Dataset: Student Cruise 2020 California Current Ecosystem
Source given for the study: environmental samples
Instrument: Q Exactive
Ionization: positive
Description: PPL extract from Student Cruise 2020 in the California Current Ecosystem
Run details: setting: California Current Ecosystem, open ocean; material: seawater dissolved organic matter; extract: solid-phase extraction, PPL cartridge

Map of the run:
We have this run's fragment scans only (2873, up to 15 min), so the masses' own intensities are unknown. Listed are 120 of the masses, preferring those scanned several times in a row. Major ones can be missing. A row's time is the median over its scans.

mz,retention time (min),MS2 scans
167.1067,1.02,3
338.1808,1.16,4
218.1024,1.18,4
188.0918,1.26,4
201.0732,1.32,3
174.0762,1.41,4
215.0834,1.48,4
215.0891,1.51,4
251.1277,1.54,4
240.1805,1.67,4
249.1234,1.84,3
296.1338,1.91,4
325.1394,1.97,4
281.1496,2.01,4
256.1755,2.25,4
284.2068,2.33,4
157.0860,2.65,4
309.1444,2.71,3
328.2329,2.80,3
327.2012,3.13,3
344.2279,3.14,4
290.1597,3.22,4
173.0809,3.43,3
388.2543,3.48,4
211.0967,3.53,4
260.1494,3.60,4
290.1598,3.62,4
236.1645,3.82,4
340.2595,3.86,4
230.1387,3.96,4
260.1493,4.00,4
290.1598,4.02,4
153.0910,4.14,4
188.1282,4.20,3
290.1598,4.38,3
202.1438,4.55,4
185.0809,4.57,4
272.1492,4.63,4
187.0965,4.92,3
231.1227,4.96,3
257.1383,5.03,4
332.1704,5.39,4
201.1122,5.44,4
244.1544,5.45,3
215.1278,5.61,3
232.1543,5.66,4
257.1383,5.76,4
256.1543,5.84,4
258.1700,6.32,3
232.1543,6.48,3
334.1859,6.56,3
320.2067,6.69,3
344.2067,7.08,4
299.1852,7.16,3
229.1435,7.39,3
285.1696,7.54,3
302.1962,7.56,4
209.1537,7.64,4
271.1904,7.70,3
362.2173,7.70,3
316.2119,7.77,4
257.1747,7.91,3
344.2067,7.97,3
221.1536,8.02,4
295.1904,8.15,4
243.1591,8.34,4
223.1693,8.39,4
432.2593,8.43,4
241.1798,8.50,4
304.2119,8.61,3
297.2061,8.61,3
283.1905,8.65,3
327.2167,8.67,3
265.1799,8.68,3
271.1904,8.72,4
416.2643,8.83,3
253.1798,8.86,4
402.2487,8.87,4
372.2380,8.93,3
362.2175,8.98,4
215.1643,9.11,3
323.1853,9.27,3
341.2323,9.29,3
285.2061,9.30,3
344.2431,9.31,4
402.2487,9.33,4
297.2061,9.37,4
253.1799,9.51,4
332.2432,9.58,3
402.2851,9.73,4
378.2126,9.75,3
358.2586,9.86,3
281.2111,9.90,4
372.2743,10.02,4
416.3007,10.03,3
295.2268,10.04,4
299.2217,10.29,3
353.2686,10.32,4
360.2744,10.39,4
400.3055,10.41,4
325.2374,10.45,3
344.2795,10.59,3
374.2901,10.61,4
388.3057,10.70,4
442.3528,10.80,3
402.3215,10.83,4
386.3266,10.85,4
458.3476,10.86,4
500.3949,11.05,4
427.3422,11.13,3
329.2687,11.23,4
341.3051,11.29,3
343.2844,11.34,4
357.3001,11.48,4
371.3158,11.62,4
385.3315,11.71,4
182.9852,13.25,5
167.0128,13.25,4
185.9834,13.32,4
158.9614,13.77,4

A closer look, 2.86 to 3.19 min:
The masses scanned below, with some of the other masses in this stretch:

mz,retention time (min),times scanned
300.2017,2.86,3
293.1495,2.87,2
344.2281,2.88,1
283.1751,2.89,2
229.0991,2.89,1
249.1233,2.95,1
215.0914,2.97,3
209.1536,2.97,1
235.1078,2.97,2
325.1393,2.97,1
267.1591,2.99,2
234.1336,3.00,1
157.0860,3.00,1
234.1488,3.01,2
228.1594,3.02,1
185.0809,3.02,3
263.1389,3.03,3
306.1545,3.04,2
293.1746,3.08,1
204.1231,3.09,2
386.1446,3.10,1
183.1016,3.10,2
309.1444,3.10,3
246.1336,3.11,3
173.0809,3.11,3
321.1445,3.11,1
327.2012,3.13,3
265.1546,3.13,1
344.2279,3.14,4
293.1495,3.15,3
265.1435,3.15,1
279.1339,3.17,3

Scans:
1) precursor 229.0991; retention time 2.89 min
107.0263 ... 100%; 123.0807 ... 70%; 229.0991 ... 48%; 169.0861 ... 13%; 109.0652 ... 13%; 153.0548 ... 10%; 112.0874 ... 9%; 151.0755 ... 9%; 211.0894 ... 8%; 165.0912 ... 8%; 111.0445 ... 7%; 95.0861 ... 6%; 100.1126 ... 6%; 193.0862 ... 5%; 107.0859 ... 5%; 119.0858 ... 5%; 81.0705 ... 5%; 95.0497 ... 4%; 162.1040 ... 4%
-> Formula candidates: C12H18ClO2+ 0.16. By mass alone: 111.0445 C6H7O2+, 109.0652 C7H9O+, 100.1126 C6H14N+, 95.0861 C7H11+.

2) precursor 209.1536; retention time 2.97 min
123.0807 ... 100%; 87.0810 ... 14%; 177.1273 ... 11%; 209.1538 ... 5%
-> C13H21O2+; most likely C13H20O2 as [M+H]+. No structure assigned. (p = 0.86).
Assigned peaks: 87.0810 C5H11O+ | 177.1273 C12H17O+ | 209.1538 C13H21O2+ (precursor)
Ranked candidates for C13H20O2 [M+H]+: CC1(C)COC2(CC3C=CCC3C2)OC1, p=10% | 5-(2,5-dimethylphenoxy)pentan-1-ol, Cc1ccc(C)c(OCCCCCO)c1, p=5% | 3-(3,5-dimethylphenoxy)-2,2-dimethylpropan-1-ol, Cc1cc(C)cc(OCC(C)(C)CO)c1, p=3% | not listed, p=82%

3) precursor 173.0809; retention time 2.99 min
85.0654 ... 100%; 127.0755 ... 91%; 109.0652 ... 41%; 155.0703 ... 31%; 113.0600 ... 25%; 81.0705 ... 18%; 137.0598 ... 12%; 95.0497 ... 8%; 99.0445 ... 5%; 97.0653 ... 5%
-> C8H13O4+; most likely C8H12O4 as [M+H]+. No structure assigned. (p = 0.93).
Assigned peaks: 81.0705 C6H9+ | 85.0654 C5H9O+ | 95.0497 C6H7O+ | 97.0653 C6H9O+ | 99.0445 C5H7O2+ | 109.0652 C7H9O+ | 113.0600 C6H9O2+ | 127.0755 C7H11O2+ | 137.0598 C8H9O2+ | 155.0703 C8H11O3+

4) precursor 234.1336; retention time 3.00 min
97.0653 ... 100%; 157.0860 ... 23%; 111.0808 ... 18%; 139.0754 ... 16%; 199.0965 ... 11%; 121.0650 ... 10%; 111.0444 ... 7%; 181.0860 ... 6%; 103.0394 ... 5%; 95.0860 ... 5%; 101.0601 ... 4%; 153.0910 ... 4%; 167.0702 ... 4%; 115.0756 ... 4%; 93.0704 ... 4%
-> C10H20NO5+; most likely C10H16O5 as [M+NH4]+. No structure assigned. (p = 0.93).
Assigned peaks: 93.0704 C7H9+ | 95.0860 C7H11+ | 97.0653 C6H9O+ | 101.0601 C5H9O2+ | 103.0394 C4H7O3+ | 111.0444 C6H7O2+ | 111.0808 C7H11O+ | 115.0756 C6H11O2+ | 121.0650 C8H9O+ | 139.0754 C8H11O2+ | 153.0910 C9H13O2+ | 157.0860 C8H13O3+ | 167.0702 C9H11O3+ | 181.0860 C10H13O3+ | 199.0965 C10H15O4+

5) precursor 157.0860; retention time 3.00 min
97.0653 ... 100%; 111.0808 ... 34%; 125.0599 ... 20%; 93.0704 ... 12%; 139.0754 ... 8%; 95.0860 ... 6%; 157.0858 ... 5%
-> Ion formula C8H13O3+; adduct and structure open. (p = 1.00). Class: Lactones.
Assigned peaks: 93.0704 C7H9+ | 95.0860 C7H11+ | 97.0653 C6H9O+ | 111.0808 C7H11O+ | 125.0599 C7H9O2+ | 139.0754 C8H11O2+ | 157.0858 C8H13O3+ (precursor)

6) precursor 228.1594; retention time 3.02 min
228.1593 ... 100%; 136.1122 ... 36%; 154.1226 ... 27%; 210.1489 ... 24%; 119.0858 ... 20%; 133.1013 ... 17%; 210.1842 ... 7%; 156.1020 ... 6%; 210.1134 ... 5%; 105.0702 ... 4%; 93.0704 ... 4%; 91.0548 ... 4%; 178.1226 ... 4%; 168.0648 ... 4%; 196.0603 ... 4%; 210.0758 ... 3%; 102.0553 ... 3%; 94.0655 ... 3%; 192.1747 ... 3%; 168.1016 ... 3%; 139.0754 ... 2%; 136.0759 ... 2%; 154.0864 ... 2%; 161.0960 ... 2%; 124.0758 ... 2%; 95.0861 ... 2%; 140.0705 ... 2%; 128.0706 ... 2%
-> C12H22NO3+; most likely C12H21NO3 as [M+H]+. No structure assigned. (p = 0.95).
Assigned peaks: 91.0548 C7H7+ | 93.0704 C7H9+ | 94.0655 C6H8N+ | 95.0861 C7H11+ | 102.0553 C4H8NO2+ | 105.0702 C8H9+ | 119.0858 C9H11+ | 124.0758 C7H10NO+ | 128.0706 C6H10NO2+ | 136.1122 C9H14N+ | 139.0754 C8H11O2+ | 140.0705 C7H10NO2+ | 154.0864 C8H12NO2+ | 154.1226 C9H16NO+ | 156.1020 C8H14NO2+ | 161.0960 C11H13O+ | 168.1016 C9H14NO2+ | 178.1226 C11H16NO+ | 210.1489 C12H20NO2+ | 228.1593 C12H22NO3+ (precursor)

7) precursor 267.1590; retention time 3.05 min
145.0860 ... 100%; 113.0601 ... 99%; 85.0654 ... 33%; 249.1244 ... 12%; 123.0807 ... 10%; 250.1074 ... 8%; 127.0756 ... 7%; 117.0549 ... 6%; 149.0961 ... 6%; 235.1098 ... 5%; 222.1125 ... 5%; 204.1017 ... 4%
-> Ion formula C15H23O4+; adduct and structure open. (p = 0.99).
Assigned peaks: 85.0654 C5H9O+ | 113.0601 C6H9O2+ | 117.0549 C5H9O3+ | 127.0756 C7H11O2+ | 145.0860 C7H13O3+ | 149.0961 C10H13O+

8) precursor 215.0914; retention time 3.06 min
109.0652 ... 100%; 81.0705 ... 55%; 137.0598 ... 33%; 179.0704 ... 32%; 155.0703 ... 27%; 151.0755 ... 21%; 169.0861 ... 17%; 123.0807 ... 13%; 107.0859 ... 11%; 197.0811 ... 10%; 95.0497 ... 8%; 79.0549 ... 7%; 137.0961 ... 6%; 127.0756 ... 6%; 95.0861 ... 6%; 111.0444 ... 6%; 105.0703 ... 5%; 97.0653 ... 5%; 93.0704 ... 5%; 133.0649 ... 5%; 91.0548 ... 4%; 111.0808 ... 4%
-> Ion formula C10H15O5+; adduct and structure open. (p = 1.00).
Assigned peaks: 79.0549 C6H7+ | 81.0705 C6H9+ | 91.0548 C7H7+ | 93.0704 C7H9+ | 95.0497 C6H7O+ | 95.0861 C7H11+ | 97.0653 C6H9O+ | 105.0703 C8H9+ | 107.0859 C8H11+ | 109.0652 C7H9O+ | 111.0444 C6H7O2+ | 111.0808 C7H11O+ | 127.0756 C7H11O2+ | 133.0649 C9H9O+ | 137.0598 C8H9O2+ | 151.0755 C9H11O2+ | 155.0703 C8H11O3+ | 169.0861 C9H13O3+ | 179.0704 C10H11O3+ | 197.0811 C10H13O4+

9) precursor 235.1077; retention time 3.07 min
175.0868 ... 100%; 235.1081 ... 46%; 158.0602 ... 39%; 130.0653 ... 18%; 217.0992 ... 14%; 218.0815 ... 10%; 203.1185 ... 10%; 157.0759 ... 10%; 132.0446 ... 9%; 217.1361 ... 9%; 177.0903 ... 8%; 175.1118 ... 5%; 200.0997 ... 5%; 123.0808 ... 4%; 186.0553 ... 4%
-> C12H15N2O3+; most likely C12H14N2O3 as [M+H]+. No structure assigned. (p = 0.89).
Assigned peaks: 130.0653 C9H8N+ | 132.0446 C8H6NO+ | 157.0759 C10H9N2+ | 158.0602 C10H8NO+ | 175.0868 C10H11N2O+ | 186.0553 C11H8NO2+ | 218.0815 C12H12NO3+ | 235.1081 C12H15N2O3+ (precursor)
Ranked candidates for C12H14N2O3 [M+H]+: COC(=O)C(N)CC1C(=O)Nc2ccccc21 (in silico), p=15% | COC(=O)CC1c2ccccc2NC(=O)C1N, p=5% | COC(=O)C1CC2c3ccccc3NOC2N1, p=5% | COC(=O)C1CC2(O)c3ccccc3NC2N1, p=5% | not listed, p=70%

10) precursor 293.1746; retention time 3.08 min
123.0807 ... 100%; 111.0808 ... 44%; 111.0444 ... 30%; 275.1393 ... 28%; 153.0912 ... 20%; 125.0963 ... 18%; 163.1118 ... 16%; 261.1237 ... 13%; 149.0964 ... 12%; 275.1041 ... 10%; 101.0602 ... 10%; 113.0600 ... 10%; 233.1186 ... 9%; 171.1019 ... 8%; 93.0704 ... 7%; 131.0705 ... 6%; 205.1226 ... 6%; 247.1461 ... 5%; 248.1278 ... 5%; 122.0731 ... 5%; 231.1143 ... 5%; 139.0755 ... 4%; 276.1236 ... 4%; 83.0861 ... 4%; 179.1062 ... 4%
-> C17H25O4+; most likely C17H24O4 as [M+H]+. No structure assigned. (p = 0.82).
Assigned peaks: 83.0861 C6H11+ | 93.0704 C7H9+ | 101.0602 C5H9O2+ | 111.0444 C6H7O2+ | 111.0808 C7H11O+ | 113.0600 C6H9O2+ | 131.0705 C6H11O3+ | 139.0755 C8H11O2+ | 149.0964 C10H13O+ | 153.0912 C9H13O2+ | 163.1118 C11H15O+ | 171.1019 C9H15O3+ | 205.1226 C13H17O2+ | 233.1186 C14H17O3+

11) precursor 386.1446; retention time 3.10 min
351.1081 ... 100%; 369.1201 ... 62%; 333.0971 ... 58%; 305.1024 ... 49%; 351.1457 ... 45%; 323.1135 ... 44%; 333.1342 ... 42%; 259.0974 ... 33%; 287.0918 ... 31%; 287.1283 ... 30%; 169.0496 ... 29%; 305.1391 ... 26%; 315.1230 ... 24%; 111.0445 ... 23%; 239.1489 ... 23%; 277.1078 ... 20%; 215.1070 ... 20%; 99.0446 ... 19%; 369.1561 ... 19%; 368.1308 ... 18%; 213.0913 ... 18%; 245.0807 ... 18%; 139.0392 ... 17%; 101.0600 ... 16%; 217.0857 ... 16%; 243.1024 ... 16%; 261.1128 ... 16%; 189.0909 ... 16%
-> Ion formula C17H24NO9+; adduct and structure open. (p = 1.00).
Assigned peaks: 99.0446 C5H7O2+ | 101.0600 C5H9O2+ | 111.0445 C6H7O2+ | 139.0392 C7H7O3+ | 169.0496 C8H9O4+ | 189.0909 C12H13O2+ | 213.0913 C14H13O2+ | 215.1070 C14H15O2+ | 217.0857 C13H13O3+ | 243.1024 C15H15O3+ | 245.0807 C14H13O4+ | 259.0974 C15H15O4+ | 261.1128 C15H17O4+ | 277.1078 C15H17O5+ | 287.0918 C16H15O5+ | 305.1024 C16H17O6+ | 323.1135 C16H19O7+ | 333.0971 C17H17O7+ | 351.1081 C17H19O8+ | 369.1201 C17H21O9+

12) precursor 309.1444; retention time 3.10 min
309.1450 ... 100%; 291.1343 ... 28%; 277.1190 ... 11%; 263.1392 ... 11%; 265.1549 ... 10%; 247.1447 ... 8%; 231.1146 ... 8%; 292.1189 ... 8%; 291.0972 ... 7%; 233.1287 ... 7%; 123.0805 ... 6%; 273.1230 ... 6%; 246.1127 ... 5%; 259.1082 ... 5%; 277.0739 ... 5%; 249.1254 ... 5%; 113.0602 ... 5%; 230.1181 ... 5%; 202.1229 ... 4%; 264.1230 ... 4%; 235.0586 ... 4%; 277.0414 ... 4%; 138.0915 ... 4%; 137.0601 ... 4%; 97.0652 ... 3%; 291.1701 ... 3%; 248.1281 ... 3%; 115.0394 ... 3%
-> Ion formula C15H21N2O5+; adduct and structure open. (p = 1.00).
Assigned peaks: 97.0652 C6H9O+ | 113.0602 C6H9O2+ | 115.0394 C5H7O3+ | 137.0601 C8H9O2+ | 138.0915 C8H12NO+ | 202.1229 C13H16NO+ | 230.1181 C14H16NO2+ | 233.1287 C13H17N2O2+ | 246.1127 C14H16NO3+ | 247.1447 C14H19N2O2+ | 248.1281 C14H18NO3+ | 259.1082 C14H15N2O3+ | 263.1392 C14H19N2O3+ | 264.1230 C14H18NO4+ | 265.1549 C14H21N2O3+ | 277.1190 C14H17N2O4+ | 291.1343 C15H19N2O4+ | 292.1189 C15H18NO5+ | 309.1450 C15H21N2O5+ (precursor)

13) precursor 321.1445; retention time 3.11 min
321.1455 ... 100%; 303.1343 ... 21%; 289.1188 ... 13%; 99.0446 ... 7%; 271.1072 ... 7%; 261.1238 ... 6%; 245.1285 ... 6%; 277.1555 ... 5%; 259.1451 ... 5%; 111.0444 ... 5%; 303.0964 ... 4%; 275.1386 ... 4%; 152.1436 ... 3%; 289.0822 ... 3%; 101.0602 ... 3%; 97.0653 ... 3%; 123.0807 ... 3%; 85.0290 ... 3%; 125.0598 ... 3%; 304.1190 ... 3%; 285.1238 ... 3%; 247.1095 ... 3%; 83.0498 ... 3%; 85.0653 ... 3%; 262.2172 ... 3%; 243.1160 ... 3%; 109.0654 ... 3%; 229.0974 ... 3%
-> Ion formula C16H21N2O5+; adduct and structure open. (p = 1.00).
Assigned peaks: 83.0498 C5H7O+ | 85.0290 C4H5O2+ | 85.0653 C5H9O+ | 97.0653 C6H9O+ | 99.0446 C5H7O2+ | 101.0602 C5H9O2+ | 109.0654 C7H9O+ | 111.0444 C6H7O2+ | 125.0598 C7H9O2+ | 152.1436 C10H18N+ | 229.0974 C13H13N2O2+ | 245.1285 C14H17N2O2+ | 259.1451 C15H19N2O2+ | 261.1238 C14H17N2O3+ | 277.1555 C15H21N2O3+ | 285.1238 C16H17N2O3+ | 289.1188 C15H17N2O4+ | 303.1343 C16H19N2O4+ | 304.1190 C16H18NO5+ | 321.1455 C16H21N2O5+ (precursor)

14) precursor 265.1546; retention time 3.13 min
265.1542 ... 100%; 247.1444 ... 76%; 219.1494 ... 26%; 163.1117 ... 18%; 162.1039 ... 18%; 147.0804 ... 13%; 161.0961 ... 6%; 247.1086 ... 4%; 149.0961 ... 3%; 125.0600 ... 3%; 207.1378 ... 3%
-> Ion formula C14H21N2O3+; adduct and structure open. (p = 1.00).
Assigned peaks: 125.0600 C7H9O2+ | 147.0804 C10H11O+ | 149.0961 C10H13O+ | 161.0961 C11H13O+ | 162.1039 C11H14O+• | 163.1117 C11H15O+ | 207.1378 C13H19O2+ | 219.1494 C13H19N2O+ | 247.1444 C14H19N2O2+ | 265.1542 C14H21N2O3+ (precursor)

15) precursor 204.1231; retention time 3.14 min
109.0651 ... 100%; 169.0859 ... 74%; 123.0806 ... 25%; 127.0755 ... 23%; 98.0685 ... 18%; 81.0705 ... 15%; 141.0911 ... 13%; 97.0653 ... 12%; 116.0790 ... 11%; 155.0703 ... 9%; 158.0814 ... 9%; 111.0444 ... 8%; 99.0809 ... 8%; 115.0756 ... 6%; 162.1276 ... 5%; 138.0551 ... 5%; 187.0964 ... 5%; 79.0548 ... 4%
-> C9H18NO4+; most likely C9H14O4 as [M+NH4]+. No structure assigned. (p = 0.93).
Assigned peaks: 79.0548 C6H7+ | 81.0705 C6H9+ | 97.0653 C6H9O+ | 99.0809 C6H11O+ | 109.0651 C7H9O+ | 111.0444 C6H7O2+ | 115.0756 C6H11O2+ | 127.0755 C7H11O2+ | 141.0911 C8H13O2+ | 155.0703 C8H11O3+ | 158.0814 C7H12NO3+ | 169.0859 C9H13O3+ | 187.0964 C9H15O4+
Ranked candidates for C9H14O4 [M+NH4]+: 3-(2,2-dimethyl-5-oxooxolan-3-yl)propanoic acid, CC1(C)OC(=O)CC1CCC(=O)O, p=6% | 3-hydroxy-5,5-dimethyl-3-(2-oxopropyl)oxolan-2-one, CC(=O)CC1(O)CC(C)(C)OC1=O, p=4% | not listed, p=90%

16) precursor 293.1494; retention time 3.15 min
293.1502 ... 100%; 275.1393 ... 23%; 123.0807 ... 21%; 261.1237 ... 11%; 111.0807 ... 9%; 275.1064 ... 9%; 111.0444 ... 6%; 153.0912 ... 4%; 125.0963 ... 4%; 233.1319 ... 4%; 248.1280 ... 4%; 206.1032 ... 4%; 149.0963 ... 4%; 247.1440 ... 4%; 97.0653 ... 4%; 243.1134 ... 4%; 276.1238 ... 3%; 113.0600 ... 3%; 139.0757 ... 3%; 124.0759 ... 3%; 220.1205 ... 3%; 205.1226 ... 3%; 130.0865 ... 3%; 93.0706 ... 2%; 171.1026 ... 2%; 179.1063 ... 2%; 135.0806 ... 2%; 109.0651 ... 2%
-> C15H21N2O4+; most likely C15H20N2O4 as [M+H]+. No structure assigned. (p = 0.70).
Assigned peaks: 93.0706 C7H9+ | 97.0653 C6H9O+ | 109.0651 C7H9O+ | 111.0444 C6H7O2+ | 111.0807 C7H11O+ | 113.0600 C6H9O2+ | 124.0759 C7H10NO+ | 130.0865 C6H12NO2+ | 139.0757 C8H11O2+ | 149.0963 C10H13O+ | 153.0912 C9H13O2+ | 171.1026 C9H15O3+ | 179.1063 C11H15O2+ | 205.1226 C13H17O2+ | 220.1205 C12H16N2O2+• | 243.1134 C14H15N2O2+ | 247.1440 C14H19N2O2+ | 248.1280 C14H18NO3+ | 261.1237 C14H17N2O3+ | 275.1393 C15H19N2O3+ | 276.1238 C15H18NO4+ | 293.1502 C15H21N2O4+ (precursor)
Ranked candidates for C15H20N2O4 [M+H]+: Epiderstatin, CC1CC(C)C(O)=NC1=CC(=O)CC1CC(=O)N=C(O)C1, p=11% | not listed, p=89%

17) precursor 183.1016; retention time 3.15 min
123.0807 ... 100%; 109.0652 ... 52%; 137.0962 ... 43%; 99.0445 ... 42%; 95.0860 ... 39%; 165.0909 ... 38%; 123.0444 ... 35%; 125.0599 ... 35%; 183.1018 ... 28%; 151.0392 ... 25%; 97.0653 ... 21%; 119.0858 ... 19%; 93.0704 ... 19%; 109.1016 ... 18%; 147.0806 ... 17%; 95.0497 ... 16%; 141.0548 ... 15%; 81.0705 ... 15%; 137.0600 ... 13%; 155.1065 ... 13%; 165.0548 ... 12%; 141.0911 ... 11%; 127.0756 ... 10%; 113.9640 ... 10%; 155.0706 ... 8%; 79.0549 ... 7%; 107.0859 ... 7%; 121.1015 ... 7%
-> Ion formula C10H15O3+; adduct and structure open. (p = 0.99).
Assigned peaks: 79.0549 C6H7+ | 81.0705 C6H9+ | 93.0704 C7H9+ | 95.0497 C6H7O+ | 95.0860 C7H11+ | 97.0653 C6H9O+ | 99.0445 C5H7O2+ | 107.0859 C8H11+ | 109.0652 C7H9O+ | 109.1016 C8H13+ | 119.0858 C9H11+ | 123.0444 C7H7O2+ | 125.0599 C7H9O2+ | 127.0756 C7H11O2+ | 137.0600 C8H9O2+ | 141.0548 C7H9O3+ | 141.0911 C8H13O2+ | 147.0806 C10H11O+ | 155.0706 C8H11O3+ | 155.1065 C9H15O2+ | 165.0909 C10H13O2+ | 183.1018 C10H15O3+ (precursor)

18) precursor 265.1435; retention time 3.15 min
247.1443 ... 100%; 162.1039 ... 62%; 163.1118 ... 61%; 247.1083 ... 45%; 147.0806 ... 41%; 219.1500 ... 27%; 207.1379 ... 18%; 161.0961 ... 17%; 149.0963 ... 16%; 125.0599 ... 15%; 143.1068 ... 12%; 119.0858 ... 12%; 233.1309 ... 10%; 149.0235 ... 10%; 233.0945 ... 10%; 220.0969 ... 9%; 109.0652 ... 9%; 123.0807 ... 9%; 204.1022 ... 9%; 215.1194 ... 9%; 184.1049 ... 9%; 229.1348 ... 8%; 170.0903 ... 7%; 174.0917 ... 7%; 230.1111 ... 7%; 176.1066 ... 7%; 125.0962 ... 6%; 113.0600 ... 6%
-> Losses from the precursor: C6H10O4 to 119.0858. By mass alone: 163.1118 C11H15O+, 149.0963 C10H13O+, 149.0235 C8H5O3+, 147.0806 C10H11O+, 143.1068 C8H15O2+, 125.0599 C7H9O2+, 119.0858 C9H11+, 113.0600 C6H9O2+, 109.0652 C7H9O+.

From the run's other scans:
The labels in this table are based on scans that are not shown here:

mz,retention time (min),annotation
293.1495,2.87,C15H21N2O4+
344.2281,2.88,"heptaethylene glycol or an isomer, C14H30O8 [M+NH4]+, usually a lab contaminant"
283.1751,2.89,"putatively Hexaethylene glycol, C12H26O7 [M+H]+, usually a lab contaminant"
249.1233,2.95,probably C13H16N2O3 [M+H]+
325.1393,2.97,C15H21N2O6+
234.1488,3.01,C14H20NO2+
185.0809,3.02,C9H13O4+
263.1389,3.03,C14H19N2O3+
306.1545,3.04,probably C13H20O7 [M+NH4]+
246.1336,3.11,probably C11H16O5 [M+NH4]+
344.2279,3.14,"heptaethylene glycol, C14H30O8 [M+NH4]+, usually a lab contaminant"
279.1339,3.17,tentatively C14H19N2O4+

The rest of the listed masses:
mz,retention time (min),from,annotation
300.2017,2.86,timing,"probably [M+NH4]+ of the molecule that gives 283.1751 (putatively Hexaethylene glycol), usually a lab contaminant"
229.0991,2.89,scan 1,not assigned
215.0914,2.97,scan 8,C10H15O5+
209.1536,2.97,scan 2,probably C13H20O2 [M+H]+
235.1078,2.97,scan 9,probably C12H14N2O3 [M+H]+
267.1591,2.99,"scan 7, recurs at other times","C15H23O4+ (perhaps background, or a peak's tail)"
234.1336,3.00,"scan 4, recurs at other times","probably C10H16O5 [M+NH4]+ (perhaps background, or a peak's tail)"
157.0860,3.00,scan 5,C8H13O3+
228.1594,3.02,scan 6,probably C12H21NO3 [M+H]+
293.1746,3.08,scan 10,probably C17H24O4 [M+H]+
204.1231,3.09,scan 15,probably C9H14O4 [M+NH4]+
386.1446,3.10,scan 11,C17H24NO9+
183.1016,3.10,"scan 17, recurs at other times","C10H15O3+ (perhaps background, or a peak's tail)"
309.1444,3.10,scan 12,C15H21N2O5+
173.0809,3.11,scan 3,probably C8H12O4 [M+H]+
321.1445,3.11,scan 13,C16H21N2O5+
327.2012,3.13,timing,"probably [M+H]+ of the molecule that gives 344.2279 (heptaethylene glycol), usually a lab contaminant"
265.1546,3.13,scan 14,C14H21N2O3+
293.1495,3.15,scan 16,probably C15H20N2O4 [M+H]+
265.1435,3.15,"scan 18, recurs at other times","not assigned (perhaps background, or a peak's tail)"

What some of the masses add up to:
- At 2.89 min, 2 masses probably come from one molecule, putatively Hexaethylene glycol (C12H26O7), usually a lab contaminant: 283.1751 [M+H]+ and 300.2017 [M+NH4]+.
- At 3.14 min, 2 masses probably come from one molecule, heptaethylene glycol (C14H30O8), usually a lab contaminant: 344.2279 [M+NH4]+ and 327.2012 [M+H]+.